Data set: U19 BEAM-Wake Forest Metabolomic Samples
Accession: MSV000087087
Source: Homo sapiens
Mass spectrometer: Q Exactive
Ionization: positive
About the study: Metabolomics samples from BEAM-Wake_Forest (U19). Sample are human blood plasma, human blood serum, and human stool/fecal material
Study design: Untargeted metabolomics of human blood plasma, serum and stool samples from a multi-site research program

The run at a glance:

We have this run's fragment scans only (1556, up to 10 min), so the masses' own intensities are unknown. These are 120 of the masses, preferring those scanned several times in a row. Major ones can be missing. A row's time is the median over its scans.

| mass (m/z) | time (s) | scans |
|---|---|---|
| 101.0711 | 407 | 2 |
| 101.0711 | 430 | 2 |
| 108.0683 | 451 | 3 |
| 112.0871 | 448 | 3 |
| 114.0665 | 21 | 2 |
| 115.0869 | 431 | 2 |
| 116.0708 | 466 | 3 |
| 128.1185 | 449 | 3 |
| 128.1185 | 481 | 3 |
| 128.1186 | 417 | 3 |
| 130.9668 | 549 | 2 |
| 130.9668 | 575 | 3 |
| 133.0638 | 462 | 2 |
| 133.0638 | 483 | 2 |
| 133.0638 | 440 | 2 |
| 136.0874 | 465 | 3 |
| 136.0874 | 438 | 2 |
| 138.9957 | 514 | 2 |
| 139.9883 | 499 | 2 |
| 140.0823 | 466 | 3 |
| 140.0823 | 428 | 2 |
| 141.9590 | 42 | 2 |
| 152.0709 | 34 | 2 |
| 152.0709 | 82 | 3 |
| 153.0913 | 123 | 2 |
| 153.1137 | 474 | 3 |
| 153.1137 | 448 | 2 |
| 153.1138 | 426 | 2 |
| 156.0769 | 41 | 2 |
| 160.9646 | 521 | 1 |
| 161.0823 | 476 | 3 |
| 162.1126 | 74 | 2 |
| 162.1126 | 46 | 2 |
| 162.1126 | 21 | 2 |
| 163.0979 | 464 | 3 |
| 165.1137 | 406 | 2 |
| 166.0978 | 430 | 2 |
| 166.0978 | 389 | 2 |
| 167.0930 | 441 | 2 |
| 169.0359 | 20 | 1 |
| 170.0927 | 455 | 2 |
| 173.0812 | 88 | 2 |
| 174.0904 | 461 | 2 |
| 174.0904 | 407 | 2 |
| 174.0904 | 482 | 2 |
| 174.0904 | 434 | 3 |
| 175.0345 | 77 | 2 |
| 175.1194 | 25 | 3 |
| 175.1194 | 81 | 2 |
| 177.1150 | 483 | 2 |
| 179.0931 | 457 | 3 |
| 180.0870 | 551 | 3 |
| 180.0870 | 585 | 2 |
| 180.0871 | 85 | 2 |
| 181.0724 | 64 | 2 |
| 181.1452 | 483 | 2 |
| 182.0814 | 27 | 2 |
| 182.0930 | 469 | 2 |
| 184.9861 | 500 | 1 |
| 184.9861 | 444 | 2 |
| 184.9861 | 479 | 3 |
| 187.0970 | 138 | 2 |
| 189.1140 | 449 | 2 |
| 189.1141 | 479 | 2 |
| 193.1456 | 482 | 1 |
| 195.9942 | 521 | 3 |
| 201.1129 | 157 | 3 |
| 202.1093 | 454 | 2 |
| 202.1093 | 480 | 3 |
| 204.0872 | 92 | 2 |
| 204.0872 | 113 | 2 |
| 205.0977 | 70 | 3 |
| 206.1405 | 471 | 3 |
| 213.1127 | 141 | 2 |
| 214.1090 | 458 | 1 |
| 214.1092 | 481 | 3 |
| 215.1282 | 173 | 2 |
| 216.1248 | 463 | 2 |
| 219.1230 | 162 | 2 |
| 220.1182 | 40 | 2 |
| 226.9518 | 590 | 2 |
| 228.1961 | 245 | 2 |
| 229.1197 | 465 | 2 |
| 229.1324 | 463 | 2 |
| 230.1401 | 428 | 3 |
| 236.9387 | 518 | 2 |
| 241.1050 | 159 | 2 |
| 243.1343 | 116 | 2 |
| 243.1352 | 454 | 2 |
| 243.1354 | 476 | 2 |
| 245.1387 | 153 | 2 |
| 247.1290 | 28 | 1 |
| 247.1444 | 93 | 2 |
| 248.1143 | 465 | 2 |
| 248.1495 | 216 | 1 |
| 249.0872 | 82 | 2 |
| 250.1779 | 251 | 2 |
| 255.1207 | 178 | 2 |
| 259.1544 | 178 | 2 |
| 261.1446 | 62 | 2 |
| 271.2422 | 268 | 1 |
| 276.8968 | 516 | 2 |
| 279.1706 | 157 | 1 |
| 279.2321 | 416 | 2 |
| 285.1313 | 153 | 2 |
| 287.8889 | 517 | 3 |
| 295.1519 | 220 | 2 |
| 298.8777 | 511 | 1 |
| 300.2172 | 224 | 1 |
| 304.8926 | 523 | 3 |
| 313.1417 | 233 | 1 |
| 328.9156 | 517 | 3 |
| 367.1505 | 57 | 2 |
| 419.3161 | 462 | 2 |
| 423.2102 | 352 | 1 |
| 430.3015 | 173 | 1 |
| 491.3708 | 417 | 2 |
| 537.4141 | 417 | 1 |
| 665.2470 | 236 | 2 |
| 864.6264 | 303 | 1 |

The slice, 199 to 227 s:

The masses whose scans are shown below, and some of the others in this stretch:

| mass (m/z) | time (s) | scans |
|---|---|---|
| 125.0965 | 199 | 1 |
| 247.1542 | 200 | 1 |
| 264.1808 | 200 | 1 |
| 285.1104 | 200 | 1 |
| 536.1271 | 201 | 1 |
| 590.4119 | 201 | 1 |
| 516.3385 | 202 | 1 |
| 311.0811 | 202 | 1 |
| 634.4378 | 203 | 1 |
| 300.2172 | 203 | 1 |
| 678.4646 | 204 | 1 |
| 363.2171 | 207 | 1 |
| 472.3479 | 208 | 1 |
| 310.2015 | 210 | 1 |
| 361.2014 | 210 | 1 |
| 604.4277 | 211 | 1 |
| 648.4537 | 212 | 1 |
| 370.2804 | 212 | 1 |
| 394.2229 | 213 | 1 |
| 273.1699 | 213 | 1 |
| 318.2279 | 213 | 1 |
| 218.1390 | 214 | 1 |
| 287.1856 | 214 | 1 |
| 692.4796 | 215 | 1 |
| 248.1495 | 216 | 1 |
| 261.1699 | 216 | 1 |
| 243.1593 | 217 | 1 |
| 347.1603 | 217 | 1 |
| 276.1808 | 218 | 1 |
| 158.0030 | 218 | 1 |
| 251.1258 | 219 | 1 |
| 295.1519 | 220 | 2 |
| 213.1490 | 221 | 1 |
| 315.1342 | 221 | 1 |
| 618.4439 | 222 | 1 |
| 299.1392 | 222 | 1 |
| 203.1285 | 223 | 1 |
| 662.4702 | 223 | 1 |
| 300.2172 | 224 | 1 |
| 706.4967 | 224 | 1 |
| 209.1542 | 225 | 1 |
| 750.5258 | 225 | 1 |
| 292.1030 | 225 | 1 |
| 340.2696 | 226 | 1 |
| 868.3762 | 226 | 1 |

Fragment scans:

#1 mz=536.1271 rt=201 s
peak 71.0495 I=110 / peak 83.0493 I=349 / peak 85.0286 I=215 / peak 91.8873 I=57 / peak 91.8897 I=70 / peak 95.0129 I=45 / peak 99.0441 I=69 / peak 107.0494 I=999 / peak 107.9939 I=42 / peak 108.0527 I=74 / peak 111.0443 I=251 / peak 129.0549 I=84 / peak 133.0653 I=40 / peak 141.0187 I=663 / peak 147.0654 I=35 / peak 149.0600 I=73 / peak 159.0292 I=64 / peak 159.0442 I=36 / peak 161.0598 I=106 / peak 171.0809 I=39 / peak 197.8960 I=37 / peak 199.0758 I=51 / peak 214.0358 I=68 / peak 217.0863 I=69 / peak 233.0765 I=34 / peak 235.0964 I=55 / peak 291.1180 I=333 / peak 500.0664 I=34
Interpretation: Small ions: 159.0292 C6H7O5+, 141.0187 C6H5O4+, 129.0549 C6H9O3+, 111.0443 C6H7O2+, 107.0494 C7H7O+, 99.0441 C5H7O2+, 85.0286 C4H5O2+, 83.0493 C5H7O+, 71.0495 C4H7O+.

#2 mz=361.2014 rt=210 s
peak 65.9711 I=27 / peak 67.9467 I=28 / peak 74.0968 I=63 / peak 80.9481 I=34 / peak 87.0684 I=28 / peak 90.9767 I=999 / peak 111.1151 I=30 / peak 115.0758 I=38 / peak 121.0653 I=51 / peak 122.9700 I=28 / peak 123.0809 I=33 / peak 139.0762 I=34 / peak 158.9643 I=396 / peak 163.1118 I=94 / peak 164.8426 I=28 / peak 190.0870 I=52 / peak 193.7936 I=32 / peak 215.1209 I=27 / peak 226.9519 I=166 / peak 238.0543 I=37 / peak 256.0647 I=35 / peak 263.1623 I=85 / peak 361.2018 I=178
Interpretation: Composition C21H29O5+; not identified further. A better scan would help confirm this. Some main peaks are unassigned, so the spectrum may be mixed.

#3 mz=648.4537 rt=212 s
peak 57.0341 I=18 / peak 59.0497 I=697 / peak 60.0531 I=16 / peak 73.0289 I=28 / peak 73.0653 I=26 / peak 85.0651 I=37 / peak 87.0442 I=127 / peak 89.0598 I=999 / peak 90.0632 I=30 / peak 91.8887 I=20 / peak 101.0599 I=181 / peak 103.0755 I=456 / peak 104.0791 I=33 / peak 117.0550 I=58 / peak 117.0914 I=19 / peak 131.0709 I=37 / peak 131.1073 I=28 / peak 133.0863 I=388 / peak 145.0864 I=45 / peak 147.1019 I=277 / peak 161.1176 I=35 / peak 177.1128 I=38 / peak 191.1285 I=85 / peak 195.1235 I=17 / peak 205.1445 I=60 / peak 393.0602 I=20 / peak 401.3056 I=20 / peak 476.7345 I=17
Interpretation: Ion C30H66NO13+, likely [M+NH4]+ of C30H62O13; structure open. Class: Organooxygen compounds.
Assigned peaks:
  59.0497 C3H7O+
  87.0442 C4H7O2+
  89.0598 C4H9O2+
  101.0599 C5H9O2+
  103.0755 C5H11O2+
  117.0550 C5H9O3+
  133.0863 C6H13O3+
  145.0864 C7H13O3+
  147.1019 C7H15O3+
  191.1285 C9H19O4+
  205.1445 C10H21O4+

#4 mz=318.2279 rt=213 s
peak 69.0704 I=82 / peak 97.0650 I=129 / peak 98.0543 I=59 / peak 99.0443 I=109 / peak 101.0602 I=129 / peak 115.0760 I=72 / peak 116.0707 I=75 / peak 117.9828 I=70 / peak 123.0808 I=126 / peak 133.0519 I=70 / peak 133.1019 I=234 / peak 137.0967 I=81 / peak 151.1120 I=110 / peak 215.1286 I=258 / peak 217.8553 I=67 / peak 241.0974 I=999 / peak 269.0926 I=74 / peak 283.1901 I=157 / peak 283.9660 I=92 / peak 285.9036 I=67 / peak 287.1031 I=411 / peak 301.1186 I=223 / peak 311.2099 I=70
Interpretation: Best ion formula, uncertain: C16H32NO5+. Some main peaks are unassigned, so the spectrum may be mixed.

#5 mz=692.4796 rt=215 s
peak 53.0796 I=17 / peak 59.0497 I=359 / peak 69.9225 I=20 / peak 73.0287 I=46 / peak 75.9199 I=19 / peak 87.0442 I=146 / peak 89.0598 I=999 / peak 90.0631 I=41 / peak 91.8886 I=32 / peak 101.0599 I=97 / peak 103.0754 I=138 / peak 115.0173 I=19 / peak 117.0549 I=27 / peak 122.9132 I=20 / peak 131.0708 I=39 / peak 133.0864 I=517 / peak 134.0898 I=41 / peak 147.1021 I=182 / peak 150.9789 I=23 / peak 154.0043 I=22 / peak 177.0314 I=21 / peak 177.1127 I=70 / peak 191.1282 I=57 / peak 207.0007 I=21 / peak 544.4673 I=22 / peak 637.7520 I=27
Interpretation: Best ion formula, uncertain: C32H70NO14+. Class: Organooxygen compounds.
Assigned peaks:
  59.0497 C3H7O+
  73.0287 C3H5O2+
  87.0442 C4H7O2+
  89.0598 C4H9O2+
  101.0599 C5H9O2+
  103.0754 C5H11O2+
  133.0864 C6H13O3+
  147.1021 C7H15O3+
  177.1127 C8H17O4+
  191.1282 C9H19O4+
Ranked candidates for C32H66O14 [M+NH4]+:
  0.10 CC(CO)OCC(C)OCC(C)OCC(C)OCC(C)OCC(C)OCCOCCOCCOCCOCCOCCOCCO (in silico)
  0.90 other

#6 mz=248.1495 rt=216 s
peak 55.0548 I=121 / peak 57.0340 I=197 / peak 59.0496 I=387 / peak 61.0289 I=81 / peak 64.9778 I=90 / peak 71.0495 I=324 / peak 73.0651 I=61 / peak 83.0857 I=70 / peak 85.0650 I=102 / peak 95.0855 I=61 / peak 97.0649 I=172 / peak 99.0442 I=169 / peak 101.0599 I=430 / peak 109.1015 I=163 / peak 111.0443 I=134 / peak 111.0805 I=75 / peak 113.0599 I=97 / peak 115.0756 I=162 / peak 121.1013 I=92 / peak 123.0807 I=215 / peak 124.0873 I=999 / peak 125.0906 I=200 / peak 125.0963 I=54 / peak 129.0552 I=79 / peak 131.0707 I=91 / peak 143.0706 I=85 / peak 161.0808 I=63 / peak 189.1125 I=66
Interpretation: Best ion formula, uncertain: C11H22NO5+. A better scan would help confirm this.
Assigned peaks:
  55.0548 C4H7+
  57.0340 C3H5O+
  59.0496 C3H7O+
  61.0289 C2H5O2+
  71.0495 C4H7O+
  73.0651 C4H9O+
  83.0857 C6H11+
  85.0650 C5H9O+
  95.0855 C7H11+
  97.0649 C6H9O+
  99.0442 C5H7O2+
  101.0599 C5H9O2+
  109.1015 C8H13+
  111.0443 C6H7O2+
  111.0805 C7H11O+
  113.0599 C6H9O2+
  115.0756 C6H11O2+
  121.1013 C9H13+
  123.0807 C8H11O+
  125.0963 C8H13O+
  129.0552 C6H9O3+
  131.0707 C6H11O3+
  143.0706 C7H11O3+
  161.0808 C7H13O4+
  189.1125 C9H17O4+

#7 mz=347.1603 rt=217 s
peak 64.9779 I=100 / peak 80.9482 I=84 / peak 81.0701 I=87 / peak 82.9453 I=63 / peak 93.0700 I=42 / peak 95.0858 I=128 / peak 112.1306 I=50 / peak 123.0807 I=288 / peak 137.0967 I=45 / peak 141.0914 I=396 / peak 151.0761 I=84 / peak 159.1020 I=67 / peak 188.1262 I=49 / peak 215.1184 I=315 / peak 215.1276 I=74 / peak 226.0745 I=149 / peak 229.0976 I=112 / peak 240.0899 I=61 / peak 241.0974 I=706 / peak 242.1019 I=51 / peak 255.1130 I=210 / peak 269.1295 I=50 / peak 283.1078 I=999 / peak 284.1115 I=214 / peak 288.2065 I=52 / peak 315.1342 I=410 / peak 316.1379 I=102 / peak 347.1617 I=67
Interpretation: Ion C18H23N2O5+, likely [M+H]+ of C18H22N2O5; structure open. A better scan would help confirm this.
Assigned peaks:
  81.0701 C6H9+
  93.0700 C7H9+
  95.0858 C7H11+
  123.0807 C8H11O+
  137.0967 C9H13O+
  141.0914 C8H13O2+
  151.0761 C9H11O2+
  159.1020 C8H15O3+
  215.1184 C13H15N2O+
  215.1276 C11H19O4+
  226.0745 C13H10N2O2+•
  229.0976 C13H13N2O2+
  241.0974 C14H13N2O2+
  255.1130 C15H15N2O2+
  269.1295 C16H17N2O2+
  283.1078 C16H15N2O3+
  315.1342 C17H19N2O4+
  347.1617 C18H23N2O5+ precursor

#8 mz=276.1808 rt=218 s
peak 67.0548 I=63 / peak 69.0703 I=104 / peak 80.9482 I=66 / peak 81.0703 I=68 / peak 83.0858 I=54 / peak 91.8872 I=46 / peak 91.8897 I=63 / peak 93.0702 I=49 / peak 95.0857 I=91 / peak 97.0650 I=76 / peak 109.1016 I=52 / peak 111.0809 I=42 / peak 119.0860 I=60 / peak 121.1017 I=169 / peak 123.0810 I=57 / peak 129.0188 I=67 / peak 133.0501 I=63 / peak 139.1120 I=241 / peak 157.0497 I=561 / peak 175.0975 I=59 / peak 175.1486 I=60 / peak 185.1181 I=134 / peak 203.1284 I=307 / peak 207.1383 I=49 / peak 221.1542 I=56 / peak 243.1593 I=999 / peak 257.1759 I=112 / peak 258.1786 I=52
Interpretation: Best ion formula, uncertain: C13H26NO5+.

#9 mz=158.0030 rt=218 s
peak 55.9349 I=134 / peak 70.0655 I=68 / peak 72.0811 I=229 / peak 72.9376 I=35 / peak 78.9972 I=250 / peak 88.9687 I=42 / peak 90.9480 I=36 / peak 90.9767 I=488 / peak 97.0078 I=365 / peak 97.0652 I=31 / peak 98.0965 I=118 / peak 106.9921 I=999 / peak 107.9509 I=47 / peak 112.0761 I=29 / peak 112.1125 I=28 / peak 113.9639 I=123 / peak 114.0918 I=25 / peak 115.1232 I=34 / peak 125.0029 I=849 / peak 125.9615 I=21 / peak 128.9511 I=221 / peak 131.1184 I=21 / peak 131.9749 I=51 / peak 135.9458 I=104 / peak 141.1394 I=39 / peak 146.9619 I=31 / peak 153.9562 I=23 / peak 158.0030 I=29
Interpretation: No confident match or formula.

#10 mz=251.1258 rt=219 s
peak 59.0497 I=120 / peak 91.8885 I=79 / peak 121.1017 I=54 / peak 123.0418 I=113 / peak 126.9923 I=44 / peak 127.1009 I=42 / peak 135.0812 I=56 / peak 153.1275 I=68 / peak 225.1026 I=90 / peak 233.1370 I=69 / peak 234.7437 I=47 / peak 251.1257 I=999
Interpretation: Best ion formula, uncertain: C12H20NaO4+.
Assigned peaks:
  59.0497 C3H7O+
  121.1017 C9H13+
  123.0418 C5H8NaO2+
  135.0812 C9H11O+
  153.1275 C10H17O+
  251.1257 C12H20NaO4+ precursor

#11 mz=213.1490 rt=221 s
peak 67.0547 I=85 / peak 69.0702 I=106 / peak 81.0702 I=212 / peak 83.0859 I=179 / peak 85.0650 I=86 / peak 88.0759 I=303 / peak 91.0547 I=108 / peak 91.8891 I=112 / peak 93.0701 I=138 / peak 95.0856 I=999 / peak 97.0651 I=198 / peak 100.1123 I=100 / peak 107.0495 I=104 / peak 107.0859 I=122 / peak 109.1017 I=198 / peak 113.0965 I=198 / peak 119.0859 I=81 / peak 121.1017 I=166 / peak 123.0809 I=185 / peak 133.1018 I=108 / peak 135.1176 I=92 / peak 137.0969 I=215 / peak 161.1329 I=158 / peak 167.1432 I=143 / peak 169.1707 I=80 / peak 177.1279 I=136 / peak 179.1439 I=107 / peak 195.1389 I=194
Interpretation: Ion C12H21O3+, likely [M+H]+ of C12H20O3; structure open.
Assigned peaks:
  67.0547 C5H7+
  69.0702 C5H9+
  81.0702 C6H9+
  83.0859 C6H11+
  85.0650 C5H9O+
  91.0547 C7H7+
  93.0701 C7H9+
  95.0856 C7H11+
  97.0651 C6H9O+
  107.0495 C7H7O+
  107.0859 C8H11+
  109.1017 C8H13+
  113.0965 C7H13O+
  119.0859 C9H11+
  121.1017 C9H13+
  123.0809 C8H11O+
  133.1018 C10H13+
  135.1176 C10H15+
  137.0969 C9H13O+
  167.1432 C11H19O+
  177.1279 C12H17O+
  195.1389 C12H19O2+

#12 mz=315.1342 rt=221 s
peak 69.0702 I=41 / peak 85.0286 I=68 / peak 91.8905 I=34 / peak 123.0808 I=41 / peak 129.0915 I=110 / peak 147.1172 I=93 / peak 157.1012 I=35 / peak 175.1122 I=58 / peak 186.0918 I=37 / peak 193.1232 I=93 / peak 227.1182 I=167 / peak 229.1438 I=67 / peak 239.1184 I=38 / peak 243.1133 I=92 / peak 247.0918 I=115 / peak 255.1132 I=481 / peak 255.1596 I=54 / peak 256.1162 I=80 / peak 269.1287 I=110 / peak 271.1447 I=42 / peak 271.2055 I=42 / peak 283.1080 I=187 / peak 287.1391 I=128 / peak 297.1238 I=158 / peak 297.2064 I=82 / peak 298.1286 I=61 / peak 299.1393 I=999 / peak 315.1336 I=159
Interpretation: Composition C17H19N2O4+; not identified further.
Assigned peaks:
  69.0702 C5H9+
  85.0286 C4H5O2+
  123.0808 C8H11O+
  129.0915 C7H13O2+
  147.1172 C11H15+
  175.1122 C12H15O+
  227.1182 C14H15N2O+
  243.1133 C14H15N2O2+
  255.1132 C15H15N2O2+
  269.1287 C16H17N2O2+
  271.1447 C16H19N2O2+
  283.1080 C16H15N2O3+
  287.1391 C16H19N2O3+
  297.1238 C17H17N2O3+
  315.1336 C17H19N2O4+ precursor

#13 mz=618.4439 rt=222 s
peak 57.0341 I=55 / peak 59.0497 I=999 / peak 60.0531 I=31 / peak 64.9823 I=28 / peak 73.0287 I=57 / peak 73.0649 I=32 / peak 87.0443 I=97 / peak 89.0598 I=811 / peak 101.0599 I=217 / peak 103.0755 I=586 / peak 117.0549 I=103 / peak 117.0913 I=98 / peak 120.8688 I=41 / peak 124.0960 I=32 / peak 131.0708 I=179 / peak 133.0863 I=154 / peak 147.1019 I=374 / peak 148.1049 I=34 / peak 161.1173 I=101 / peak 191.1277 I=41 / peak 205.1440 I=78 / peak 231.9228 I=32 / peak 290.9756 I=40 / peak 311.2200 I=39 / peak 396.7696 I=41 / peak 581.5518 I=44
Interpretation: Ion C29H64NO12+, likely [M+NH4]+ of C29H60O12; structure open. Class: Organooxygen compounds.
Assigned peaks:
  57.0341 C3H5O+
  59.0497 C3H7O+
  73.0287 C3H5O2+
  87.0443 C4H7O2+
  89.0598 C4H9O2+
  101.0599 C5H9O2+
  103.0755 C5H11O2+
  117.0549 C5H9O3+
  117.0913 C6H13O2+
  131.0708 C6H11O3+
  133.0863 C6H13O3+
  147.1019 C7H15O3+
  161.1173 C8H17O3+
  191.1277 C9H19O4+
  205.1440 C10H21O4+
Ranked candidates for C29H60O12 [M+NH4]+:
  0.44 CCCCCCOCCOCCOCCOCCOCCOCCOCCOCCOCCOCCOCCOC
  0.56 other

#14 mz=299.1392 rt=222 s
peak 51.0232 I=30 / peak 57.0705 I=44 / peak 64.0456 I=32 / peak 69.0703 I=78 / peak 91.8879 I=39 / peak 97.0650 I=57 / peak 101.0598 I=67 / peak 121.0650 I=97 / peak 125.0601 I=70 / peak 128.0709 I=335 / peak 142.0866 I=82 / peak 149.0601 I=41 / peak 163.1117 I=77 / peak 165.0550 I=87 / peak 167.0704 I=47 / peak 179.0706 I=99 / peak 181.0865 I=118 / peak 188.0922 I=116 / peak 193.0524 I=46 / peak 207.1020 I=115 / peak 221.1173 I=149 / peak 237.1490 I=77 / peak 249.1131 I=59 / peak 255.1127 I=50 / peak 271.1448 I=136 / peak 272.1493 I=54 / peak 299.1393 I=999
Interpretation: Best ion formula, uncertain: C17H19N2O3+.
Assigned peaks:
  51.0232 C4H3+
  57.0705 C4H9+
  69.0703 C5H9+
  97.0650 C6H9O+
  101.0598 C5H9O2+
  121.0650 C8H9O+
  125.0601 C7H9O2+
  128.0709 C6H10NO2+
  142.0866 C7H12NO2+
  149.0601 C9H9O2+
  163.1117 C11H15O+
  165.0550 C9H9O3+
  167.0704 C9H11O3+
  179.0706 C10H11O3+
  181.0865 C10H13O3+
  193.0524 C13H7NO+•
  207.1020 C12H15O3+
  221.1173 C13H17O3+
  255.1127 C15H15N2O2+
  271.1448 C16H19N2O2+
  299.1393 C17H19N2O3+ precursor

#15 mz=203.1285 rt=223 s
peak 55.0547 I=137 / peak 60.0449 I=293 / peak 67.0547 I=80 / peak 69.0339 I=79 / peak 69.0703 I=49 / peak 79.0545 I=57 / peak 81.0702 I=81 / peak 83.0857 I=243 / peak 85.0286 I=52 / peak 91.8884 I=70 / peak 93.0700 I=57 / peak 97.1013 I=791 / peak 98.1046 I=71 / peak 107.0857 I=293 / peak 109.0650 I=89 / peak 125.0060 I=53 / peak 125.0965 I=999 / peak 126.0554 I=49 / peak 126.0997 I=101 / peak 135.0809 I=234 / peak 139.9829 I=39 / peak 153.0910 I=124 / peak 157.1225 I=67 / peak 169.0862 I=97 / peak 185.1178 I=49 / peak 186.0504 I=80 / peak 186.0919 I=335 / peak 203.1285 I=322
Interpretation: [M+H]+ of C10H18O4; a weak lead is Sebacic acid, O=C(O)CCCCCCCCC(=O)O or something close to it.
Assigned peaks:
  55.0547 C4H7+
  67.0547 C5H7+
  69.0339 C4H5O+
  69.0703 C5H9+
  79.0545 C6H7+
  81.0702 C6H9+
  83.0857 C6H11+
  85.0286 C4H5O2+
  93.0700 C7H9+
  97.1013 C7H13+
  107.0857 C8H11+
  109.0650 C7H9O+
  125.0965 C8H13O+
  135.0809 C9H11O+
  153.0910 C9H13O2+
  157.1225 C9H17O2+
  169.0862 C9H13O3+
  185.1178 C10H17O3+
  203.1285 C10H19O4+ precursor

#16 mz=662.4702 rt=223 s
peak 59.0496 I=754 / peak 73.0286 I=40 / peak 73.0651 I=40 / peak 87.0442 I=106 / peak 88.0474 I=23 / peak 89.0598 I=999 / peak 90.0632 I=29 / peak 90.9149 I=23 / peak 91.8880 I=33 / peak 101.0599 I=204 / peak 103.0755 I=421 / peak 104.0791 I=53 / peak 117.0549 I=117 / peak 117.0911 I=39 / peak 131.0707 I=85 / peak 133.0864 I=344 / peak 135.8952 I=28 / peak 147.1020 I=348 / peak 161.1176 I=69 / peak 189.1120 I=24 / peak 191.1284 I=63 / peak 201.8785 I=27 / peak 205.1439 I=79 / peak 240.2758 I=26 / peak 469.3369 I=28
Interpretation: Best ion formula, uncertain: C31H68NO13+. Class: Organooxygen compounds.
Assigned peaks:
  59.0496 C3H7O+
  73.0286 C3H5O2+
  87.0442 C4H7O2+
  89.0598 C4H9O2+
  101.0599 C5H9O2+
  103.0755 C5H11O2+
  117.0549 C5H9O3+
  131.0707 C6H11O3+
  133.0864 C6H13O3+
  147.1020 C7H15O3+
  161.1176 C8H17O3+
  191.1284 C9H19O4+
  205.1439 C10H21O4+
Ranked candidates for C31H64O13 [M+NH4]+:
  0.49 CCCCCCOCCOCCOCCOCCOCCOCCOCCOCCOCCOCCOCCOCCOC
  0.51 other

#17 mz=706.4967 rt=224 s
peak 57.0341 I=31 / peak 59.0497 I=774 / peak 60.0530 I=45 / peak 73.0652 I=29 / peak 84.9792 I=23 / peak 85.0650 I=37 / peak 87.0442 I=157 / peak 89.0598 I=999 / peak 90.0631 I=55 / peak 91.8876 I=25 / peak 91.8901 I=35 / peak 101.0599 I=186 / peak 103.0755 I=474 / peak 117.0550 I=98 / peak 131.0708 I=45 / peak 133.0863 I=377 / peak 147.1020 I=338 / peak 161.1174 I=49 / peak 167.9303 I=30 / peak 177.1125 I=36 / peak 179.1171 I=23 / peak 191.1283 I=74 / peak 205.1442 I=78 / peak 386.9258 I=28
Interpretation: Best ion formula, uncertain: C33H72NO14+.
Assigned peaks:
  59.0497 C3H7O+
  87.0442 C4H7O2+
  89.0598 C4H9O2+
  101.0599 C5H9O2+
  103.0755 C5H11O2+
  117.0550 C5H9O3+
  131.0708 C6H11O3+
  133.0863 C6H13O3+
  147.1020 C7H15O3+
  161.1174 C8H17O3+
  191.1283 C9H19O4+
  205.1442 C10H21O4+
Ranked candidates for C33H68O14 [M+NH4]+:
  0.12 CCCCCCOCCOCCOCCOCCOCCOCCOCCOCCOCCOCCOCCOCCOCCOC (in silico)
  0.88 other

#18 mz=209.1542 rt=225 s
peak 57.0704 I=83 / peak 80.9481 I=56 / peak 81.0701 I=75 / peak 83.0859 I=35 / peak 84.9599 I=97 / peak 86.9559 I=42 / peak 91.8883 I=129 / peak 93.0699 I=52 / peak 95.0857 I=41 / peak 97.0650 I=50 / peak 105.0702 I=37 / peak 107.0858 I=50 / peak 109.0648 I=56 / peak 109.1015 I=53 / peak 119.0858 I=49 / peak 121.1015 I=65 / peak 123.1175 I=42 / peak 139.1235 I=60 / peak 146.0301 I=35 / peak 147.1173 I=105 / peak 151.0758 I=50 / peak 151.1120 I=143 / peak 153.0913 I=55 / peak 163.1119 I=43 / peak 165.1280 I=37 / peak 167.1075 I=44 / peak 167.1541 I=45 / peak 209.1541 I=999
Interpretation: Precursor loses C3H6 to 167.1075, C2H6O to 163.1119, C4H8 to 153.0913. Small ions: 167.1075 C10H15O2+, 165.1280 C11H17O+, 163.1119 C11H15O+, 153.0913 C9H13O2+, 151.1120 C10H15O+, 151.0758 C9H11O2+, 147.1173 C11H15+, 139.1235 C8H15N2+, 123.1175 C9H15+, 121.1015 C9H13+, 119.0858 C9H11+, 109.1015 C8H13+, 109.0648 C7H9O+, 107.0858 C8H11+, 105.0702 C8H9+, 97.0650 C6H9O+, 95.0857 C7H11+, 93.0699 C7H9+, 83.0859 C6H11+, 81.0701 C6H9+, 57.0704 C4H9+.

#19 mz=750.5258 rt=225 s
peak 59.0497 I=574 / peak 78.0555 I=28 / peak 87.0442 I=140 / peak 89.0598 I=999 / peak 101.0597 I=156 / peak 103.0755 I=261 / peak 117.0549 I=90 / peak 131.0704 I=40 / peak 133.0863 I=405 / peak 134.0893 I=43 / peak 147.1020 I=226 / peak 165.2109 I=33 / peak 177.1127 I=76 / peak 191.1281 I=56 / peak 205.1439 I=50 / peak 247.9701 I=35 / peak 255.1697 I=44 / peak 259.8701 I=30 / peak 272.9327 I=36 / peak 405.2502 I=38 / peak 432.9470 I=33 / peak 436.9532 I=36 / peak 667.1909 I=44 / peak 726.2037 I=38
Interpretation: Small ions: 147.1020 C7H15O3+, 133.0863 C6H13O3+, 117.0549 C5H9O3+, 103.0755 C5H11O2+, 101.0597 C5H9O2+, 89.0598 C4H9O2+, 87.0442 C4H7O2+, 59.0497 C3H7O+. Possible markers: 133.0863 (polyethylene glycol unit), 89.0598 (polyethylene glycol unit).

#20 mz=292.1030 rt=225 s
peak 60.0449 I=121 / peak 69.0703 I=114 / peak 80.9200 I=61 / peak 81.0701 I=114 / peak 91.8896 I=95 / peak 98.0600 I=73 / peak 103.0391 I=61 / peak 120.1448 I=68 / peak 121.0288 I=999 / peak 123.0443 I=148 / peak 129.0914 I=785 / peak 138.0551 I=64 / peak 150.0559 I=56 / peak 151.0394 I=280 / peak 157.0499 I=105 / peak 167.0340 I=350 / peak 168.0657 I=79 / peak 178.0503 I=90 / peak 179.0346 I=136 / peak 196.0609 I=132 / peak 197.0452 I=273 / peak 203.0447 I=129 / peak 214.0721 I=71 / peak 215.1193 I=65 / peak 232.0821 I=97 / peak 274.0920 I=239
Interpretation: Composition C11H18NO8+; not identified further.
Assigned peaks:
  60.0449 C2H6NO+
  69.0703 C5H9+
  81.0701 C6H9+
  98.0600 C5H8NO+
  103.0391 C4H7O3+
  121.0288 C7H5O2+
  123.0443 C7H7O2+
  129.0914 C7H13O2+
  138.0551 C7H8NO2+
  150.0559 C8H8NO2+
  151.0394 C8H7O3+
  157.0499 C7H9O4+
  167.0340 C8H7O4+
  168.0657 C8H10NO3+
  178.0503 C9H8NO3+
  179.0346 C9H7O4+
  196.0609 C9H10NO4+
  197.0452 C9H9O5+
  214.0721 C9H12NO5+
  232.0821 C9H14NO6+
  274.0920 C11H16NO7+

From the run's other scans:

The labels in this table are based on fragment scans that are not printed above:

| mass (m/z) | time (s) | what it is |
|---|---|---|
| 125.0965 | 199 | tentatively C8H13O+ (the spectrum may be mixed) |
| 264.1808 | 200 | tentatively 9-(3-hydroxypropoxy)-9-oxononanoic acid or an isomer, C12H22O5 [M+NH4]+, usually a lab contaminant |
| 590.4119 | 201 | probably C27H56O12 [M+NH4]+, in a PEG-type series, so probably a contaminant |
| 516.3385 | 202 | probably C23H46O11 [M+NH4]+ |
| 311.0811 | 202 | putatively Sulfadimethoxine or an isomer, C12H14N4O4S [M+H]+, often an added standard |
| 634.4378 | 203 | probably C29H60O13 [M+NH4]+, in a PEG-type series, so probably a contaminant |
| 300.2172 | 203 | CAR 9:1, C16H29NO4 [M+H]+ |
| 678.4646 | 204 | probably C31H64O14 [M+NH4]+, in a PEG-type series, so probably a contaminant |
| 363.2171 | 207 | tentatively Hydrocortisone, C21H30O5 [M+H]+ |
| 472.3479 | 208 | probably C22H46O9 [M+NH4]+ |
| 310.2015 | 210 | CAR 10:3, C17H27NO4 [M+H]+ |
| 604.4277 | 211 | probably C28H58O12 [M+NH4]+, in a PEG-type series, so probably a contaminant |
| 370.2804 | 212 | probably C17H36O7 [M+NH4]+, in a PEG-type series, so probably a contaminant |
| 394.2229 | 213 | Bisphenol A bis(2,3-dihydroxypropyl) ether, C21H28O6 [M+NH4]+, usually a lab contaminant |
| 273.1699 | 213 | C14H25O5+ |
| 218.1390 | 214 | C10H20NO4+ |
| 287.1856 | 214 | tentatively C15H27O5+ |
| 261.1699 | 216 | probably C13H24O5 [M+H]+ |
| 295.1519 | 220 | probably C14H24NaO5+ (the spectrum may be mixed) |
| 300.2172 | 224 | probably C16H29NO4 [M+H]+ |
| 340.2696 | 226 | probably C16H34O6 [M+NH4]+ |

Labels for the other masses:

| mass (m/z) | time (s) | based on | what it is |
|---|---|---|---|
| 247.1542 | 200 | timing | probably [M+H]+ of the molecule that gives 264.1808 (tentatively 9-(3-hydroxypropoxy)-9-oxononanoic acid or an isomer), usually a lab contaminant |
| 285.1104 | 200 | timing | probably [M+K]+ of the molecule that gives 264.1808 (tentatively 9-(3-hydroxypropoxy)-9-oxononanoic acid or an isomer), usually a lab contaminant |
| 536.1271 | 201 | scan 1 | no label |
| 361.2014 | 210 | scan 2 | probably C21H29O5+ (the spectrum may be mixed) |
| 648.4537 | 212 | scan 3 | probably C30H62O13 [M+NH4]+, in a PEG-type series, so probably a contaminant |
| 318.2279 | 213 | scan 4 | tentatively C16H32NO5+ (the spectrum may be mixed) |
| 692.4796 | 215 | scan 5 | tentatively C32H70NO14+, in a PEG-type series, so probably a contaminant |
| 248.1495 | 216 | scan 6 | tentatively C11H22NO5+ |
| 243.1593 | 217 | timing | probably [M+H-H2O]+ of the molecule that gives 261.1699 (C13H24O5) |
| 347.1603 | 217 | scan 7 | probably C18H22N2O5 [M+H]+ |
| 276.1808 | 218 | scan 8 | tentatively C13H26NO5+ |
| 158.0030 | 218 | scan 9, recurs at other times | no label (perhaps background, or a peak's tail) |
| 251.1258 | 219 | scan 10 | tentatively C12H20NaO4+ |
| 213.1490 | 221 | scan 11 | probably C12H20O3 [M+H]+ |
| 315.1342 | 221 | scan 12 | C17H19N2O4+ |
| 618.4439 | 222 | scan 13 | probably C29H60O12 [M+NH4]+ |
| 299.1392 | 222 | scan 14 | tentatively C17H19N2O3+ |
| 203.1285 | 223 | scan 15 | tentatively Sebacic acid or an isomer, C10H18O4 [M+H]+ |
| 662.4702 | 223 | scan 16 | tentatively C31H68NO13+ |
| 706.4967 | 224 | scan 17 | tentatively C33H72NO14+ |
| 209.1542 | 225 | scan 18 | no label |
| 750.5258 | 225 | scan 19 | no label |
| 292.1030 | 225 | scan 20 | C11H18NO8+ |
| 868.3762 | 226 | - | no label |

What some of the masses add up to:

- At 200 s, 3 masses probably come from one molecule, tentatively 9-(3-hydroxypropoxy)-9-oxononanoic acid or an isomer (C12H22O5), usually a lab contaminant: 264.1808 [M+NH4]+, 247.1542 [M+H]+ and 285.1104 [M+K]+.
- At 216 s, 2 masses probably come from one molecule, C13H24O5: 261.1699 [M+H]+ and 243.1593 [M+H-H2O]+.